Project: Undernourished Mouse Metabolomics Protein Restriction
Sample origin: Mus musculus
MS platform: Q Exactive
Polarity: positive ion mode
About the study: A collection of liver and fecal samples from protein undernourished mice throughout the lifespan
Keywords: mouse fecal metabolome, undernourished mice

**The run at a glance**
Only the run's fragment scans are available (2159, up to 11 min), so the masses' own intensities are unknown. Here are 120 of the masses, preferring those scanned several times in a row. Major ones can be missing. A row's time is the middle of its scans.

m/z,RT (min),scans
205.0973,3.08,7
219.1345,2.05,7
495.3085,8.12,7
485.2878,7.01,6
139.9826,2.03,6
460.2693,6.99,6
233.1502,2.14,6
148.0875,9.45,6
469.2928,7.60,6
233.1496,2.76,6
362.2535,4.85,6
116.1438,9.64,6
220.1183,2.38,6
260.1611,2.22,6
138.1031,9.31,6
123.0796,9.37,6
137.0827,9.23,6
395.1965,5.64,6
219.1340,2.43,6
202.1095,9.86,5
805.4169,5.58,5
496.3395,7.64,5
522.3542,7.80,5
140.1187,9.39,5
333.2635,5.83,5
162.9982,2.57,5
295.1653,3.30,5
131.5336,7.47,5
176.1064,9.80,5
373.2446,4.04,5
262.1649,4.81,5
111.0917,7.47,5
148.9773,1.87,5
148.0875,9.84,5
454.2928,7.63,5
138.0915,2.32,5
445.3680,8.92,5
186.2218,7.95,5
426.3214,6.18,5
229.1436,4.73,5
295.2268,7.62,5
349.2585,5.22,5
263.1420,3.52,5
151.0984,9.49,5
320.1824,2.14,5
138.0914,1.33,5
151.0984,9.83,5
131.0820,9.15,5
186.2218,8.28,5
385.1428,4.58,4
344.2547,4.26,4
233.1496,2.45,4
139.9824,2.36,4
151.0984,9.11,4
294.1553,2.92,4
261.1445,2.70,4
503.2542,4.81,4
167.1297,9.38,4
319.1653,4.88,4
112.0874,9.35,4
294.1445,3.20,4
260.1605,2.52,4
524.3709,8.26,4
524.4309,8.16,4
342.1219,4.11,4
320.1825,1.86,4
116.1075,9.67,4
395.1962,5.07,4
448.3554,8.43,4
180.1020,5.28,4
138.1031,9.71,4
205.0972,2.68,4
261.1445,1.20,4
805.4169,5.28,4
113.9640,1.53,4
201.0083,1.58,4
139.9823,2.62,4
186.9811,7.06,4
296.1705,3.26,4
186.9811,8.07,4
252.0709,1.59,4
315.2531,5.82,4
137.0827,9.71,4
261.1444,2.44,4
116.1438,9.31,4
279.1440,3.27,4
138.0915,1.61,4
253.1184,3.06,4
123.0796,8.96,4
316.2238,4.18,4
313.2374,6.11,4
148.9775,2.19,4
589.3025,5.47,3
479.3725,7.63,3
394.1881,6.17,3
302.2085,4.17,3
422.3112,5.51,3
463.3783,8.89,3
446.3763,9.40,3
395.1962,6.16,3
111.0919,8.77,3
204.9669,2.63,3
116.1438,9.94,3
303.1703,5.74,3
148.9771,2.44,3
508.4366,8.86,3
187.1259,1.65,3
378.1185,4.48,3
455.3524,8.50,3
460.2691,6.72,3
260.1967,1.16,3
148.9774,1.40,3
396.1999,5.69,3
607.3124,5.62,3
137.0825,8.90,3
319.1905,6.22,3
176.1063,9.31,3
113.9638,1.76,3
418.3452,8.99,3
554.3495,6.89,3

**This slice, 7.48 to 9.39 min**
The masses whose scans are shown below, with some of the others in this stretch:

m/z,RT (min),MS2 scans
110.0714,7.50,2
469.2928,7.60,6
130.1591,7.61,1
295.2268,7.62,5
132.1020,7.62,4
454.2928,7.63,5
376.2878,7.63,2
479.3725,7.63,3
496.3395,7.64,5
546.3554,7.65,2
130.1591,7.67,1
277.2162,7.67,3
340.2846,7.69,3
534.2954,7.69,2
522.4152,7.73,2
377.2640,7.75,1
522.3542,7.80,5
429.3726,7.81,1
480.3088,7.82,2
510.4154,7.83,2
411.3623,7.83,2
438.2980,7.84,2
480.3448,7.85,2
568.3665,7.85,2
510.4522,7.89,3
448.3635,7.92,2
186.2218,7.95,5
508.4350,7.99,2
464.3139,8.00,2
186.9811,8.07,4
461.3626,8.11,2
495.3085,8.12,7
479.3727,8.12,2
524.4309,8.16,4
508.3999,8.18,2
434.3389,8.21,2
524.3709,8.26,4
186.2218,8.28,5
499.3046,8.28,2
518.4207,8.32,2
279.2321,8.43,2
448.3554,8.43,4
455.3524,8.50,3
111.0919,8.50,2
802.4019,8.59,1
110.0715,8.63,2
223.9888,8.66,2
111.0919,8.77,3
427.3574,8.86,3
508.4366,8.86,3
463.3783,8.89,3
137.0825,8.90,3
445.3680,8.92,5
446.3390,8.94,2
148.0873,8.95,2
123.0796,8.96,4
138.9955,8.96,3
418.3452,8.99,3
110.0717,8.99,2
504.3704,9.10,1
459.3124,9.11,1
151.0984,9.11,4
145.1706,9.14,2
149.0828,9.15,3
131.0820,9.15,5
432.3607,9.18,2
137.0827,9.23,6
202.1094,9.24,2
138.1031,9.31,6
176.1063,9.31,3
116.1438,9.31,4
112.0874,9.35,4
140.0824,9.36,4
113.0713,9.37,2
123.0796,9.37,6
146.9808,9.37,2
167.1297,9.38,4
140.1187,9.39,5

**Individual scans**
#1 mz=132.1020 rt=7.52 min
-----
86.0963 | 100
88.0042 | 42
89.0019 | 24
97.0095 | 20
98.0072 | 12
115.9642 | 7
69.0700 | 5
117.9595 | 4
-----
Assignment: Likely formula C6H13NO2 ([M+H]+, ion C6H14NO2+). (p = 1.00). Likely class: Carboxylic acids and derivatives.
Peaks: 69.0700 C5H9+; 86.0963 C5H12N+
Ranked candidates for C6H13NO2 [M+H]+: Leucine, CC(C)CC(N)C(=O)O (13%); Isoleucine, CCC(C)C(N)C(=O)O (6%); Norleucine, CCCCC(N)C(=O)O (4%); something else (77%)

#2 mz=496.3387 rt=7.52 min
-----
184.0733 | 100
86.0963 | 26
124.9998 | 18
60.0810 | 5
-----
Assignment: Level 3: LPC 16:0 | C24H50NO7P | [M+H]+.
Peaks: 60.0810 C3H10N+; 86.0963 C5H12N+; 124.9998 C2H6O4P+; 184.0733 C5H15NO4P+

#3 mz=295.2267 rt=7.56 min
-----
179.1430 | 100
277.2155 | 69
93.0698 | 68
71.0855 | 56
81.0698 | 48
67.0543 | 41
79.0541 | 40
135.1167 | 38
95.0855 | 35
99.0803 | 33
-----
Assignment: The ion is C18H31O3+. (p = 1.00). Likely class: Fatty Acyls.
Peaks: 67.0543 C5H7+; 71.0855 C5H11+; 79.0541 C6H7+; 81.0698 C6H9+; 93.0698 C7H9+; 95.0855 C7H11+; 99.0803 C6H11O+; 135.1167 C10H15+; 179.1430 C12H19O+; 277.2155 C18H29O2+

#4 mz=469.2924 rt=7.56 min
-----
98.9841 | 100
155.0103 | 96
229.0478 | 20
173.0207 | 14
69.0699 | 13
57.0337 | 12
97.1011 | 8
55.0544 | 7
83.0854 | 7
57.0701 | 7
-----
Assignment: Lipid LPG O-16:1 (C22H45O8P, [M+H]+); chains and positions are not fixed. (p = 0.93).
Peaks: 55.0544 C4H7+; 57.0337 C3H5O+; 57.0701 C4H9+; 69.0699 C5H9+; 83.0854 C6H11+; 97.1011 C7H13+; 98.9841 H4O4P+; 155.0103 C3H8O5P+; 173.0207 C3H10O6P+; 229.0478 C6H14O7P+

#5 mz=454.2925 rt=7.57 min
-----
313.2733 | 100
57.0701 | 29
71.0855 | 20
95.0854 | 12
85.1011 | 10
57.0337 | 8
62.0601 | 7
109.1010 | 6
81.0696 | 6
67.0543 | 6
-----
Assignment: LPE 16:0, C21H44NO7P, [M+H]+; lysophosphatidylethanolamine by its class-specific fragments.
Peaks: 57.0337 C3H5O+; 57.0701 C4H9+; 62.0601 C2H8NO+; 67.0543 C5H7+; 71.0855 C5H11+; 81.0696 C6H9+; 85.1011 C6H13+; 95.0854 C7H11+; 109.1010 C8H13+; 313.2733 C19H37O3+

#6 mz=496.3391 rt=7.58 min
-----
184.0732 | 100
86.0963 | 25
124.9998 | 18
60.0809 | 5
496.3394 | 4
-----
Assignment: [M+H]+ of LPC 16:0, C24H50NO7P (rule-based lipid annotation).
Peaks: 60.0809 C3H10N+; 86.0963 C5H12N+; 124.9998 C2H6O4P+; 184.0732 C5H15NO4P+; 496.3394 C24H51NO7P+ (precursor)

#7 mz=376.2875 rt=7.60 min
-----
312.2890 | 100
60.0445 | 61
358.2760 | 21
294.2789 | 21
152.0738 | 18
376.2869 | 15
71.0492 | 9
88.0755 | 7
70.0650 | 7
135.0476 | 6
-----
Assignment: Likely formula C20H41NO3S ([M+H]+, ion C20H42NO3S+). (p = 0.84).
Peaks: 60.0445 C2H6NO+; 70.0650 C4H8N+; 71.0492 C4H7O+; 88.0755 C4H10NO+; 135.0476 C5H11O2S+; 152.0738 C5H14NO2S+; 294.2789 C19H36NO+; 312.2890 C19H38NO2+; 358.2760 C20H40NO2S+; 376.2869 C20H42NO3S+ (precursor)

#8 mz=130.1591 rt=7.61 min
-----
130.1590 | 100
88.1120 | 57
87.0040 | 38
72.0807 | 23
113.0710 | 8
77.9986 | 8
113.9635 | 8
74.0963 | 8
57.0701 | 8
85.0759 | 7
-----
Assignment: The ion is C8H20N+. (p = 0.96). Likely class: Organonitrogen compounds.
Peaks: 57.0701 C4H9+; 72.0807 C4H10N+; 74.0963 C4H12N+; 88.1120 C5H14N+; 130.1590 C8H20N+ (precursor)

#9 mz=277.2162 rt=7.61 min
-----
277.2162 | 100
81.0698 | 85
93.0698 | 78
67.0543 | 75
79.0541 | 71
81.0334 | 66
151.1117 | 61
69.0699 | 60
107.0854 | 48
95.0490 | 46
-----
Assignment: The ion is C18H29O2+. (p = 1.00).
Peaks: 67.0543 C5H7+; 69.0699 C5H9+; 79.0541 C6H7+; 81.0334 C5H5O+; 81.0698 C6H9+; 93.0698 C7H9+; 95.0490 C6H7O+; 107.0854 C8H11+; 151.1117 C10H15O+; 277.2162 C18H29O2+ (precursor)

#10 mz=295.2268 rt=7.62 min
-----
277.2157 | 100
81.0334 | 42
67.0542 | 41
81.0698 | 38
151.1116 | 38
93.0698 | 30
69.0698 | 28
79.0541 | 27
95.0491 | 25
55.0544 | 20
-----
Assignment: The ion is C18H31O3+. (p = 1.00). Likely class: Fatty Acyls.
Peaks: 55.0544 C4H7+; 67.0542 C5H7+; 69.0698 C5H9+; 79.0541 C6H7+; 81.0334 C5H5O+; 81.0698 C6H9+; 93.0698 C7H9+; 95.0491 C6H7O+; 151.1116 C10H15O+; 277.2157 C18H29O2+

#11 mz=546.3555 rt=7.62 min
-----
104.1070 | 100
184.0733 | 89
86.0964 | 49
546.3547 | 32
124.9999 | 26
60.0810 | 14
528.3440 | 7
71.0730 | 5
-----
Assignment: Fragments are those of a lysophosphatidylcholine. Mass fits LPC 20:3, C28H52NO7P, as [M+H]+.
Peaks: 60.0810 C3H10N+; 86.0964 C5H12N+; 104.1070 C5H14NO+; 124.9999 C2H6O4P+; 184.0733 C5H15NO4P+; 528.3440 C28H51NO6P+; 546.3547 C28H53NO7P+ (precursor)

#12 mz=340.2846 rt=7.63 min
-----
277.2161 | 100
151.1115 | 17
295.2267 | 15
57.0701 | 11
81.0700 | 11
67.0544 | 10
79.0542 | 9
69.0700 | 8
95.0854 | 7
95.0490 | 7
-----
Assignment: Likely formula C20H34O3 ([M+NH4]+, ion C20H38NO3+). (p = 0.88).
Peaks: 57.0701 C4H9+; 67.0544 C5H7+; 69.0700 C5H9+; 79.0542 C6H7+; 81.0700 C6H9+; 95.0490 C6H7O+; 95.0854 C7H11+; 151.1115 C10H15O+; 277.2161 C18H29O2+; 295.2267 C18H31O3+

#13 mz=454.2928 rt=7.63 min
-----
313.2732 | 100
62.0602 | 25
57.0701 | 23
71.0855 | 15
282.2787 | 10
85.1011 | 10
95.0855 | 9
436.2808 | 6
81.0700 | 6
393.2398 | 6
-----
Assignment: lysophosphatidylethanolamine; LPE 16:0; C21H44NO7P; [M+H]+.
Peaks: 57.0701 C4H9+; 62.0602 C2H8NO+; 71.0855 C5H11+; 81.0700 C6H9+; 85.1011 C6H13+; 95.0855 C7H11+; 282.2787 C18H36NO+; 313.2732 C19H37O3+; 393.2398 C19H38O6P+; 436.2808 C21H43NO6P+

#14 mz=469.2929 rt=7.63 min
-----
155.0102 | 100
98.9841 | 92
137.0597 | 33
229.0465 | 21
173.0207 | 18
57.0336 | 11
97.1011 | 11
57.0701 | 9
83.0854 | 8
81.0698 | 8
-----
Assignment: Lipid LPG O-16:1 (C22H45O8P, [M+H]+); chains and positions are not fixed. (p = 0.91).
Peaks: 57.0336 C3H5O+; 57.0701 C4H9+; 81.0698 C6H9+; 83.0854 C6H11+; 97.1011 C7H13+; 98.9841 H4O4P+; 137.0597 C8H9O2+; 155.0102 C3H8O5P+; 173.0207 C3H10O6P+; 229.0465 C6H14O7P+

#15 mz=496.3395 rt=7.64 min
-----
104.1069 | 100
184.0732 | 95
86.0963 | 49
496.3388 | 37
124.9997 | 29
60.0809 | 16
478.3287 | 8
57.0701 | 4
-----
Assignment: Fragments are those of a lysophosphatidylcholine. Mass fits LPC 16:0, C24H50NO7P, as [M+H]+.
Peaks: 57.0701 C4H9+; 60.0809 C3H10N+; 86.0963 C5H12N+; 104.1069 C5H14NO+; 124.9997 C2H6O4P+; 184.0732 C5H15NO4P+; 478.3287 C24H49NO6P+; 496.3388 C24H51NO7P+ (precursor)

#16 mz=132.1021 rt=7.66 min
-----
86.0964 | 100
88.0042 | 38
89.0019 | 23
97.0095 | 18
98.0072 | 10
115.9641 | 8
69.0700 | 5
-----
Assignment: Likely formula C6H13NO2 ([M+H]+, ion C6H14NO2+). (p = 1.00). Likely class: Carboxylic acids and derivatives.
Peaks: 69.0700 C5H9+; 86.0964 C5H12N+
Ranked candidates for C6H13NO2 [M+H]+: Leucine, CC(C)CC(N)C(=O)O (13%); Isoleucine, CCC(C)C(N)C(=O)O (6%); Norleucine, CCCCC(N)C(=O)O (4%); something else (77%)

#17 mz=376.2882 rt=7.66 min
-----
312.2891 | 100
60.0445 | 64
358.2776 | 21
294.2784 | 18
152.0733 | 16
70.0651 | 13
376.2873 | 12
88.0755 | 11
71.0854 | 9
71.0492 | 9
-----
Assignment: Likely formula C20H41NO3S ([M+H]+, ion C20H42NO3S+). (p = 0.85).
Peaks: 60.0445 C2H6NO+; 70.0651 C4H8N+; 71.0492 C4H7O+; 71.0854 C5H11+; 88.0755 C4H10NO+; 152.0733 C5H14NO2S+; 294.2784 C19H36NO+; 312.2891 C19H38NO2+; 358.2776 C20H40NO2S+; 376.2873 C20H42NO3S+ (precursor)

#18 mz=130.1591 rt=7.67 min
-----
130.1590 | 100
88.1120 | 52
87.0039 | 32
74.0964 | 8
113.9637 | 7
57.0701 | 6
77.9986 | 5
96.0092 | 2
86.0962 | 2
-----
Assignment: The ion is C8H20N+. May be an in-source fragment. (p = 1.00).
Peaks: 57.0701 C4H9+; 74.0964 C4H12N+; 86.0962 C5H12N+; 88.1120 C5H14N+; 130.1590 C8H20N+ (precursor)

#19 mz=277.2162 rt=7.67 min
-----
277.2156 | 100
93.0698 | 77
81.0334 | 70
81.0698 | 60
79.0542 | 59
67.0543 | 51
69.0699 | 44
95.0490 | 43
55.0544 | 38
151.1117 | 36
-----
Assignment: The ion is C18H29O2+. (p = 1.00).
Peaks: 55.0544 C4H7+; 67.0543 C5H7+; 69.0699 C5H9+; 79.0542 C6H7+; 81.0334 C5H5O+; 81.0698 C6H9+; 93.0698 C7H9+; 95.0490 C6H7O+; 151.1117 C10H15O+; 277.2156 C18H29O2+ (precursor)

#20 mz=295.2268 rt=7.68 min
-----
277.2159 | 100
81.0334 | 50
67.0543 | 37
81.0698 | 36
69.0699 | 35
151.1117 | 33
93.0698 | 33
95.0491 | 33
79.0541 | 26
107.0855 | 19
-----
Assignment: The ion is C18H31O3+. (p = 1.00).
Peaks: 67.0543 C5H7+; 69.0699 C5H9+; 79.0541 C6H7+; 81.0334 C5H5O+; 81.0698 C6H9+; 93.0698 C7H9+; 95.0491 C6H7O+; 107.0855 C8H11+; 151.1117 C10H15O+; 277.2159 C18H29O2+

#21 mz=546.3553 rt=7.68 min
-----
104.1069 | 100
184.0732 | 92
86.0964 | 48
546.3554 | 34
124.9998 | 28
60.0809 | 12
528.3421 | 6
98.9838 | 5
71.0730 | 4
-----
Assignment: [M+H]+ of LPC 20:3, C28H52NO7P (rule-based lipid annotation).
Peaks: 60.0809 C3H10N+; 86.0964 C5H12N+; 98.9838 H4O4P+; 104.1069 C5H14NO+; 124.9998 C2H6O4P+; 184.0732 C5H15NO4P+; 528.3421 C28H51NO6P+; 546.3554 C28H53NO7P+ (precursor)

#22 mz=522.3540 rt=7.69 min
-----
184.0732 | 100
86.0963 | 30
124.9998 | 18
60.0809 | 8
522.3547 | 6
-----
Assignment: lysophosphatidylcholine; LPC 18:1; C26H52NO7P; [M+H]+.
Peaks: 60.0809 C3H10N+; 86.0963 C5H12N+; 124.9998 C2H6O4P+; 184.0732 C5H15NO4P+; 522.3547 C26H53NO7P+ (precursor)

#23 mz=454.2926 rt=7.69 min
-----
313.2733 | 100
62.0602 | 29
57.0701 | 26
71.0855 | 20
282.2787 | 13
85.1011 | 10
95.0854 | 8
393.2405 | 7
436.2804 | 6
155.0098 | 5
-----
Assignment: [M+H]+ of LPE 16:0, C21H44NO7P (rule-based lipid annotation).
Peaks: 57.0701 C4H9+; 62.0602 C2H8NO+; 71.0855 C5H11+; 85.1011 C6H13+; 95.0854 C7H11+; 155.0098 C3H8O5P+; 282.2787 C18H36NO+; 313.2733 C19H37O3+; 393.2405 C19H38O6P+; 436.2804 C21H43NO6P+

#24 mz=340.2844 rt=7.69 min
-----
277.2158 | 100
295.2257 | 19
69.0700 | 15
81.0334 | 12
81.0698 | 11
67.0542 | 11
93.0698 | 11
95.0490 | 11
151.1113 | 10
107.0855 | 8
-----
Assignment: The ion is C20H38NO3+. (p = 1.00).
Peaks: 67.0542 C5H7+; 69.0700 C5H9+; 81.0334 C5H5O+; 81.0698 C6H9+; 93.0698 C7H9+; 95.0490 C6H7O+; 107.0855 C8H11+; 151.1113 C10H15O+; 277.2158 C18H29O2+; 295.2257 C18H31O3+

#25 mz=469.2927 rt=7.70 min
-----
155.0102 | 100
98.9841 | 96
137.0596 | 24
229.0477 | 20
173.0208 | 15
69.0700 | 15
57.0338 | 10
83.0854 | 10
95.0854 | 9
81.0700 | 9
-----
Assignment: Lipid LPG O-16:1 (C22H45O8P, [M+H]+); chains and positions are not fixed. (p = 0.92).
Peaks: 57.0338 C3H5O+; 69.0700 C5H9+; 81.0700 C6H9+; 83.0854 C6H11+; 95.0854 C7H11+; 98.9841 H4O4P+; 137.0596 C8H9O2+; 155.0102 C3H8O5P+; 173.0208 C3H10O6P+; 229.0477 C6H14O7P+

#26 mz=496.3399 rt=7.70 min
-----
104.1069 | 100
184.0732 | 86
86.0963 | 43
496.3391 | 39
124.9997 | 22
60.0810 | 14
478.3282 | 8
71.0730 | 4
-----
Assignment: Lipid: LPC 16:0 (C24H50NO7P, [M+H]+).
Peaks: 60.0810 C3H10N+; 86.0963 C5H12N+; 104.1069 C5H14NO+; 124.9997 C2H6O4P+; 184.0732 C5H15NO4P+; 478.3282 C24H49NO6P+; 496.3391 C24H51NO7P+ (precursor)

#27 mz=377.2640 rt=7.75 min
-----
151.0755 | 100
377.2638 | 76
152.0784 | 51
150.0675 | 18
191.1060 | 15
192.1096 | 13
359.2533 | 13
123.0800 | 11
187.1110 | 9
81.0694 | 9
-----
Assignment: Ion formula probably C21H34N3O3+. The selected precursor is its M+1 isotope peak. (p = 0.55)

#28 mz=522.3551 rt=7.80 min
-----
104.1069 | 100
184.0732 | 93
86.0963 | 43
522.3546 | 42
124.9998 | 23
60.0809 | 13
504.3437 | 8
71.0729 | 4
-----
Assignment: LPC 18:1, C26H52NO7P, [M+H]+; lysophosphatidylcholine by its class-specific fragments.
Peaks: 60.0809 C3H10N+; 86.0963 C5H12N+; 104.1069 C5H14NO+; 124.9998 C2H6O4P+; 184.0732 C5H15NO4P+; 504.3437 C26H51NO6P+; 522.3546 C26H53NO7P+ (precursor)

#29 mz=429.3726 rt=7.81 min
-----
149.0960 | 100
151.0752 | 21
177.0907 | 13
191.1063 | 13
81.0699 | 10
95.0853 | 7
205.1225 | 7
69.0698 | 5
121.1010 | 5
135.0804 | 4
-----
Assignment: The ion is C29H49O2+. (p = 0.99).
Peaks: 69.0698 C5H9+; 81.0699 C6H9+; 95.0853 C7H11+; 121.1010 C9H13+; 135.0804 C9H11O+; 149.0960 C10H13O+; 151.0752 C9H11O2+; 177.0907 C11H13O2+; 191.1063 C12H15O2+; 205.1225 C13H17O2+

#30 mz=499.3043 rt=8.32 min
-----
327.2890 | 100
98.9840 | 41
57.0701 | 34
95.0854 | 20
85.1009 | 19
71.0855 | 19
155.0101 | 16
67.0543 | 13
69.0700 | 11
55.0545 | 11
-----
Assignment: A weak lead: LPG 17:0, C23H47O9P, [M+H]+. (p = 0.66).
Peaks: 55.0545 C4H7+; 57.0701 C4H9+; 67.0543 C5H7+; 69.0700 C5H9+; 71.0855 C5H11+; 85.1009 C6H13+; 95.0854 C7H11+; 98.9840 H4O4P+; 155.0101 C3H8O5P+; 327.2890 C20H39O3+

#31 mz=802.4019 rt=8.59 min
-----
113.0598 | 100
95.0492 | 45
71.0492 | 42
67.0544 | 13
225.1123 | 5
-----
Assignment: By mass alone: 113.0598 C6H9O2+, 95.0492 C6H7O+, 71.0492 C4H7O+, 67.0544 C5H7+.

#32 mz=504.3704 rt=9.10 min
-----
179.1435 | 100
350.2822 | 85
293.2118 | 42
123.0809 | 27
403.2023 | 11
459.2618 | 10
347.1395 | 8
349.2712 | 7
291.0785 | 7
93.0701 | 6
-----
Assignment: Ranked ion formulas (unconfirmed): C30H50NO5+, score 0.25. By mass alone: 123.0809 C8H11O+, 93.0701 C7H9+.

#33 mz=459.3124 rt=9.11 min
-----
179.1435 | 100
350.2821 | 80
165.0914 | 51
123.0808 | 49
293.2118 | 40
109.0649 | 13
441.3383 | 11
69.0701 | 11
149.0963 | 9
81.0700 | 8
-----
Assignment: Ranked ion formulas (unconfirmed): C28H43O5+, score 0.28. By mass alone: 165.0914 C10H13O2+, 149.0963 C10H13O+, 123.0808 C8H11O+, 109.0649 C7H9O+, 81.0700 C6H9+, 69.0701 C5H9+.

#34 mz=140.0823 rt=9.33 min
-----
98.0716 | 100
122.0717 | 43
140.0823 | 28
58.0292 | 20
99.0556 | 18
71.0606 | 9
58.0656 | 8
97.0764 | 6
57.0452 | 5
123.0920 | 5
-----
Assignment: Likely formula C6H9N3O ([M+H]+, ion C6H10N3O+). (p = 0.85).
Peaks: 57.0452 C2H5N2+; 58.0292 C2H4NO+; 58.0656 C3H8N+; 71.0606 C3H7N2+; 97.0764 C5H9N2+; 98.0716 C4H8N3+; 99.0556 C4H7N2O+; 122.0717 C6H8N3+; 140.0823 C6H10N3O+ (precursor)

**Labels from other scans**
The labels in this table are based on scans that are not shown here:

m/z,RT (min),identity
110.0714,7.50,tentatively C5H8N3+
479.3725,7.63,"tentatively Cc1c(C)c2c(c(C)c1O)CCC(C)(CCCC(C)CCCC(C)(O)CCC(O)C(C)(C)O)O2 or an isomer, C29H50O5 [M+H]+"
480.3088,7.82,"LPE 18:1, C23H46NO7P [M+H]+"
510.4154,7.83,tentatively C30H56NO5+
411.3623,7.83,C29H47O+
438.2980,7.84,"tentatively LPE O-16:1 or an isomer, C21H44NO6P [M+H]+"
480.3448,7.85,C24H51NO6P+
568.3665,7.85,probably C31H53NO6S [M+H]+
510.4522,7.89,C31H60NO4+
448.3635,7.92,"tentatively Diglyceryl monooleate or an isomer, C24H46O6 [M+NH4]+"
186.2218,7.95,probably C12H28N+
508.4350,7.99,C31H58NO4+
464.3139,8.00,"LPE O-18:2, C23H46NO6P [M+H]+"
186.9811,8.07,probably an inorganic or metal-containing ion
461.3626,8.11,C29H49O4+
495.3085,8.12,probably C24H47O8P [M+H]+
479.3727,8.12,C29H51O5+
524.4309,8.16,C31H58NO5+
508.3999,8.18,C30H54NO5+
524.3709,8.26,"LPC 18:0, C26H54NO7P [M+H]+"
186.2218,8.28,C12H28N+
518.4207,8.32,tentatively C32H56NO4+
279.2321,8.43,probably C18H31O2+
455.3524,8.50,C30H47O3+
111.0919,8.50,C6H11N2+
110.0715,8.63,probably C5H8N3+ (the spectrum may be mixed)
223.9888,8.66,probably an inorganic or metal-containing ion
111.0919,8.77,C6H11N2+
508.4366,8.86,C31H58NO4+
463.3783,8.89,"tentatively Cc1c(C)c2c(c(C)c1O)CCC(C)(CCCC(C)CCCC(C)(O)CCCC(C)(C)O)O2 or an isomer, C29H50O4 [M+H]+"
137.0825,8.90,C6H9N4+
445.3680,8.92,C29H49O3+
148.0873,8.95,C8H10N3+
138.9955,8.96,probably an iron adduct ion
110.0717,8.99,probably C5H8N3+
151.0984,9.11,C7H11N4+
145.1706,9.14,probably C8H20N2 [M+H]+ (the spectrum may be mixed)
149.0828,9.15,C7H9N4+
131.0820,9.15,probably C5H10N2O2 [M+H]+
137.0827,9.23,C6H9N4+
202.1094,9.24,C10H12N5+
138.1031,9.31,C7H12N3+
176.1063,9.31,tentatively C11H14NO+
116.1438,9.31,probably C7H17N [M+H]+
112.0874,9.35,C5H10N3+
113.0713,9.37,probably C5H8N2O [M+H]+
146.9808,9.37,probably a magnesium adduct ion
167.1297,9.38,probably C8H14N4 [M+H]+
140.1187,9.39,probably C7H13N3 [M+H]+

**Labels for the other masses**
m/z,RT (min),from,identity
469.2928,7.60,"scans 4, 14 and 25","LPG O-16:1, C22H45O8P [M+H]+"
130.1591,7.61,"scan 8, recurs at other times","C8H20N+ (perhaps background, or a peak's tail)"
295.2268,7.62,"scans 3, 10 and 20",C18H31O3+
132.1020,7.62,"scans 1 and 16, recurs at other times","probably C6H13NO2 [M+H]+ (perhaps background, or a peak's tail)"
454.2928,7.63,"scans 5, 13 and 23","LPE 16:0, C21H44NO7P [M+H]+"
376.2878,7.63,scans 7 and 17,probably C20H41NO3S [M+H]+
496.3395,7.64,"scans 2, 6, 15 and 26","LPC 16:0, C24H50NO7P [M+H]+"
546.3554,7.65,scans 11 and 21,"LPC 20:3, C28H52NO7P [M+H]+"
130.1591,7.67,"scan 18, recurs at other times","C8H20N+ (perhaps background, or a peak's tail)"
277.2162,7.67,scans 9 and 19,C18H29O2+
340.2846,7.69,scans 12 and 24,probably C20H34O3 [M+NH4]+
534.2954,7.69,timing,probably [M+K]+ of the molecule that gives 496.3395 (LPC 16:0)
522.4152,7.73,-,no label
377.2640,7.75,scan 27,perhaps an isotope peak of C21H34N3O3+
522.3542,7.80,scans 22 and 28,"LPC 18:1, C26H52NO7P [M+H]+"
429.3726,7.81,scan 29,C29H49O2+
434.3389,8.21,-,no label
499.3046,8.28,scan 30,"tentatively LPG 17:0, C23H47O9P [M+H]+"
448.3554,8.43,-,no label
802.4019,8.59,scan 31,no label
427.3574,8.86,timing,probably [M+H-2H2O]+ of the molecule that gives 463.3783 (C29H50O4)
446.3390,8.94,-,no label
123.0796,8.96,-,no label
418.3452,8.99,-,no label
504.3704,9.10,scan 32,no label
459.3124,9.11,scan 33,no label
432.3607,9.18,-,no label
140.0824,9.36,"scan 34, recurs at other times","probably C6H9N3O [M+H]+ (perhaps background, or a peak's tail)"
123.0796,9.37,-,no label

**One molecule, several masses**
- At 7.64 min, 2 masses probably come from one molecule, LPC 16:0 (C24H50NO7P): 496.3395 [M+H]+ and 534.2954 [M+K]+.
- At 8.89 min, 2 masses probably come from one molecule, tentatively Cc1c(C)c2c(c(C)c1O)CCC(C)(CCCC(C)CCCC(C)(O)CCCC(C)(C)O)O2 or an isomer (C29H50O4): 463.3783 [M+H]+ and 427.3574 [M+H-2H2O]+.